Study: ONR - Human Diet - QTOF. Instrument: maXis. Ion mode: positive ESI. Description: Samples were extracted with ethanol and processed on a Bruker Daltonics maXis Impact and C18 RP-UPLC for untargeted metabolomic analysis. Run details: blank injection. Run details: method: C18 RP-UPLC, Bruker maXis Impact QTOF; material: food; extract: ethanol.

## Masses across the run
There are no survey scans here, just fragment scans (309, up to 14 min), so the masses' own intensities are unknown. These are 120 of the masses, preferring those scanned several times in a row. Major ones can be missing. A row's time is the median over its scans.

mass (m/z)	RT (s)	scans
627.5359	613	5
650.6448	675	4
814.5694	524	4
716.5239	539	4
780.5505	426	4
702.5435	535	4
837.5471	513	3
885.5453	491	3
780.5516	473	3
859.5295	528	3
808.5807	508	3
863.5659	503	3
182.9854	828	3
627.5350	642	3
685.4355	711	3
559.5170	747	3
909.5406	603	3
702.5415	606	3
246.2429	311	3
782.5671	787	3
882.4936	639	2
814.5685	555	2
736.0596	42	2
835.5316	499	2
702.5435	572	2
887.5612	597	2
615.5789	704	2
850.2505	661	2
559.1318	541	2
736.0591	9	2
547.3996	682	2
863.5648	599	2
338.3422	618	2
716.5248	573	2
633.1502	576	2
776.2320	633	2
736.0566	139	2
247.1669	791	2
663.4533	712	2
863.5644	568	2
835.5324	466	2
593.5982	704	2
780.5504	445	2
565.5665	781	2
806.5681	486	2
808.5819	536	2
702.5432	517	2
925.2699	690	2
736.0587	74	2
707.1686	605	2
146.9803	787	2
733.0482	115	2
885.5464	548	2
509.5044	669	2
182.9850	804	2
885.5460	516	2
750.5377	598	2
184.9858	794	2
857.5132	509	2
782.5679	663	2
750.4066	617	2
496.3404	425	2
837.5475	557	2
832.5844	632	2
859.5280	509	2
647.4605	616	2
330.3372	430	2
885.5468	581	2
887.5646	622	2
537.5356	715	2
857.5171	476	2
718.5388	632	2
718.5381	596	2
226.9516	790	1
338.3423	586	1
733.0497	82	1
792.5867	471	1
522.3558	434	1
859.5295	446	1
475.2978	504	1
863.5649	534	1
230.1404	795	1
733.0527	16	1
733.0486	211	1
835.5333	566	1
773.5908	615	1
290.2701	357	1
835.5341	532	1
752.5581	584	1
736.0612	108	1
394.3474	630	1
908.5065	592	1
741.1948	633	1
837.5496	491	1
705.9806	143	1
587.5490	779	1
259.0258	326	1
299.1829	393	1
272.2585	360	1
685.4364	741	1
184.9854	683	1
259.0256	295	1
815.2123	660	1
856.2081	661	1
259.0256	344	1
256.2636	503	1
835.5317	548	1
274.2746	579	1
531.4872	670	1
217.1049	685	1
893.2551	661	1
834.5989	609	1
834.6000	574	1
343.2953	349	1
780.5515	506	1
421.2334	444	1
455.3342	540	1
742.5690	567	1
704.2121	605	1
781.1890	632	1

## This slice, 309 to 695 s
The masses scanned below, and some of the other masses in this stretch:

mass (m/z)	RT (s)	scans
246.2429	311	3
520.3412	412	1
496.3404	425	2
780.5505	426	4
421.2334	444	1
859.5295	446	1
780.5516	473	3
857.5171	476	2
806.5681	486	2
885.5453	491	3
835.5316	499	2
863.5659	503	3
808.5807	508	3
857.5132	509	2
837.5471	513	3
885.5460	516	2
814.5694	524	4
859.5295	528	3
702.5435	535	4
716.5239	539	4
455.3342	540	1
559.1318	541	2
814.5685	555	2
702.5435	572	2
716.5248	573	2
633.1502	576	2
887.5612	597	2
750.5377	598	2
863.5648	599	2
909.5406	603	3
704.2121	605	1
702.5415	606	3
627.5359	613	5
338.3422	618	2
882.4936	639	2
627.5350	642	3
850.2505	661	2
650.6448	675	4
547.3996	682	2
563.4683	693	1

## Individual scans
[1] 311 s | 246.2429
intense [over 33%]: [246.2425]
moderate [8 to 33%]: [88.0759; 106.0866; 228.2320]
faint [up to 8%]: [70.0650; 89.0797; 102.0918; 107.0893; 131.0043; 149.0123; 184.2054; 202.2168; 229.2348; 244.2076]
Composition C14H32NO2+; not identified further.
Peaks: m/z 184.2054 C12H26N+; m/z 202.2168 C12H28NO+; m/z 228.2320 C14H30NO+; m/z 246.2425 C14H32NO2+ precursor

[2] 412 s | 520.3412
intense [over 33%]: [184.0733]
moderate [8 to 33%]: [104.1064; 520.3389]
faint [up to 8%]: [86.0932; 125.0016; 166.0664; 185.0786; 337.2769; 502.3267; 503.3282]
Level 3: LPC 18:2 | C26H50NO7P | [M+H]+.
Peaks: m/z 104.1064 C5H14NO+; m/z 184.0733 C5H15NO4P+; m/z 520.3389 C26H51NO7P+ precursor

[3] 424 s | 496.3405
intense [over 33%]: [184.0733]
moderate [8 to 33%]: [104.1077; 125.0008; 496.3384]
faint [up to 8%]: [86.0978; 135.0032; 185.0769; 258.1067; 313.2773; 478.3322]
Level 3: LPC 16:0 | C24H50NO7P | [M+H]+. The spectrum gives chain length, not branching or attachment site.
Peaks: m/z 104.1077 C5H14NO+; m/z 125.0008 C2H6O4P+; m/z 184.0733 C5H15NO4P+; m/z 496.3384 C24H51NO7P+ precursor

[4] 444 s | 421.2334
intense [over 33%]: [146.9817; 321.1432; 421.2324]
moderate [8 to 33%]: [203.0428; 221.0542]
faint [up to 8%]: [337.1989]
Likely formula C18H39O7P ([M+Na]+, ion C18H39NaO7P+). Likely class: Organic phosphoric acids and derivatives.
Ranked candidates for C18H39O7P [M+Na]+: Tri(butoxyethyl)phosphate, CCCCOCCOP(=O)(OCCOCCCC)OCCOCCCC 17%; not listed 83%
Peaks: m/z 146.9817 C2H5NaO4P+; m/z 221.0542 C6H15NaO5P+; m/z 321.1432 C12H27NaO6P+; m/z 421.2324 C18H39NaO7P+ precursor

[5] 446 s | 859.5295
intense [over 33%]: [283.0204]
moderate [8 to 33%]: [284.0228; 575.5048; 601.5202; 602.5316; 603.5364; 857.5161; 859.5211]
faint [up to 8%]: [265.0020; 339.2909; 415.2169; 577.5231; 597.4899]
Likely formula C43H81O13P ([M+Na]+, ion C43H81NaO13P+). Likely class: Glycerophospholipids.
Peaks: m/z 339.2909 C21H39O3+; m/z 575.5048 C37H67O4+; m/z 601.5202 C39H69O4+; m/z 603.5364 C39H71O4+

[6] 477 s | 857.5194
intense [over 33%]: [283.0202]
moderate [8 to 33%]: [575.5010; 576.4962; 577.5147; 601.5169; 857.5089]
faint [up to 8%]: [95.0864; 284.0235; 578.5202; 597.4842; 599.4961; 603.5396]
Likely formula C43H79O13P ([M+Na]+, ion C43H79NaO13P+). Likely class: Glycerophospholipids.
Peaks: m/z 95.0864 C7H11+; m/z 283.0202 C6H13NaO9P+; m/z 575.5010 C35H68NaO4+; m/z 577.5147 C35H70NaO4+; m/z 857.5089 C43H79NaO13P+ precursor

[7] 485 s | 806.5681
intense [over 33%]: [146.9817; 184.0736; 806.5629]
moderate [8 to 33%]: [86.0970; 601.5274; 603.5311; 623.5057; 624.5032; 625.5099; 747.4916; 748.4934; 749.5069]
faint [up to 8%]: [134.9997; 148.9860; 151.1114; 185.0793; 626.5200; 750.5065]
Likely formula C46H80NO8P ([M+H]+, ion C46H81NO8P+). Likely class: Glycerophospholipids.
Peaks: m/z 86.0970 C5H12N+; m/z 151.1114 C10H15O+; m/z 184.0736 C5H15NO4P+; m/z 623.5057 C41H67O4+; m/z 748.4934 C42H71NO8P+; m/z 750.5065 C42H73NO8P+; m/z 806.5629 C46H81NO8P+ precursor

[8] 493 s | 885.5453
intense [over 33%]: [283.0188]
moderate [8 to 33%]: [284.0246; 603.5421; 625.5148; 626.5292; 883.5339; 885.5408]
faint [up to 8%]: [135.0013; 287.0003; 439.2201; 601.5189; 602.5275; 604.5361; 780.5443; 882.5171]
Likely formula C45H83O13P ([M+Na]+, ion C45H83NaO13P+). Likely class: Glycerophospholipids.
Peaks: m/z 283.0188 C6H13NaO9P+

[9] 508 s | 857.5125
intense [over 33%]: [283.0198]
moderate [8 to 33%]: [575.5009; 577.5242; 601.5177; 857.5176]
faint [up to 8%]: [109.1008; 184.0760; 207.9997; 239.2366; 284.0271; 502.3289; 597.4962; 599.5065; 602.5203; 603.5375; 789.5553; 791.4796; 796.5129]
Likely formula C43H79O13P ([M+Na]+, ion C43H79NaO13P+).
Peaks: m/z 239.2366 C16H31O+; m/z 283.0198 C6H13NaO9P+; m/z 575.5009 C35H68NaO4+; m/z 603.5375 C39H71O4+; m/z 857.5176 C43H79NaO13P+ precursor

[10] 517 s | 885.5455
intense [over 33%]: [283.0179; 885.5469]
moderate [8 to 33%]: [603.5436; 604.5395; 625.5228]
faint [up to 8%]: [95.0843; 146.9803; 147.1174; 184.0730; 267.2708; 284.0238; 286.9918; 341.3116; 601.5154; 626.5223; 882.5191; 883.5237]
Likely formula C45H83O13P ([M+Na]+, ion C45H83NaO13P+).
Peaks: m/z 283.0179 C6H13NaO9P+; m/z 286.9918 C8H9NaO8P+; m/z 601.5154 C37H70NaO4+; m/z 885.5469 C45H83NaO13P+ precursor

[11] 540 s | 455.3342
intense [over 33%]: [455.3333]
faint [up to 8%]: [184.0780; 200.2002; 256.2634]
Ion formula probably C24H48NaO6+. Another ion of the same compound would help confirm this.

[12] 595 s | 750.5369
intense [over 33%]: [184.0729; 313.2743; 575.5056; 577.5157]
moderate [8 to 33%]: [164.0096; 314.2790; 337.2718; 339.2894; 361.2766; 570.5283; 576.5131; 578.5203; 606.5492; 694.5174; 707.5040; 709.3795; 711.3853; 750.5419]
Not annotated.

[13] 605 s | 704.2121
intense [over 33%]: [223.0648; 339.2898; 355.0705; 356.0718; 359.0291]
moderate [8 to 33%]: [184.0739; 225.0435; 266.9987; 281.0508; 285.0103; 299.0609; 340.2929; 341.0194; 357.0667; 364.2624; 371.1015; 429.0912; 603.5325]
Unassigned.

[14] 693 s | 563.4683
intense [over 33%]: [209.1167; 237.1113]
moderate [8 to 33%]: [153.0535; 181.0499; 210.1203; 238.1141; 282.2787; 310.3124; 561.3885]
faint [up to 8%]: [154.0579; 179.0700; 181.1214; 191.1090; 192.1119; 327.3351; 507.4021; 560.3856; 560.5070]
Candidate ion formulas, none certain: C35H63O5+ 0.36.

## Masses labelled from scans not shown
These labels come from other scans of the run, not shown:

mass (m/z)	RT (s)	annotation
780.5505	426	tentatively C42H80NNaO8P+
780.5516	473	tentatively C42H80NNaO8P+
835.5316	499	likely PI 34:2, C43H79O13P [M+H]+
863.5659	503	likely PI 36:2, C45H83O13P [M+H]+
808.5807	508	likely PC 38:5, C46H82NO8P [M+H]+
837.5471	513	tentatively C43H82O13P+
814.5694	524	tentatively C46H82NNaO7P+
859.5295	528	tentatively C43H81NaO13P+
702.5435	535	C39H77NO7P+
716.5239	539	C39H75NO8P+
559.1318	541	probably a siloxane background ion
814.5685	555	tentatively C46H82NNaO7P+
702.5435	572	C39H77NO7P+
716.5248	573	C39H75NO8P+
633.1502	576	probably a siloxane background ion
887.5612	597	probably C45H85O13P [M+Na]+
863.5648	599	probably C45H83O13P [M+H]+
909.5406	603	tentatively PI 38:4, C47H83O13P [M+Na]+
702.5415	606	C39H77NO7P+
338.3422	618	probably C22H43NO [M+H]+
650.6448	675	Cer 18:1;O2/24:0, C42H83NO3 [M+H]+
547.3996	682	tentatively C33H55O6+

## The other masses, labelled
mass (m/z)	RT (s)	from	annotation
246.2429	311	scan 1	C14H32NO2+
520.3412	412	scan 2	LPC 18:2, C26H50NO7P [M+H]+
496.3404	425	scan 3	LPC 16:0, C24H50NO7P [M+H]+
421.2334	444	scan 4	probably C18H39O7P [M+Na]+
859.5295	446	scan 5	probably C43H81O13P [M+Na]+
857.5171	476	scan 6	probably C43H79O13P [M+Na]+
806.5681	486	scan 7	probably C46H80NO8P [M+H]+
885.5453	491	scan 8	probably C45H83O13P [M+Na]+
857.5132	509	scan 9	probably C43H79O13P [M+Na]+
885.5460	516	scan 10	probably C45H83O13P [M+Na]+
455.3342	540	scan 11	tentatively C24H48NaO6+
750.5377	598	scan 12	unlabelled
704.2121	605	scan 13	unlabelled
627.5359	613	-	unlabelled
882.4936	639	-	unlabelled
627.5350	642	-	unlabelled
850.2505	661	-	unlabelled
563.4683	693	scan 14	unlabelled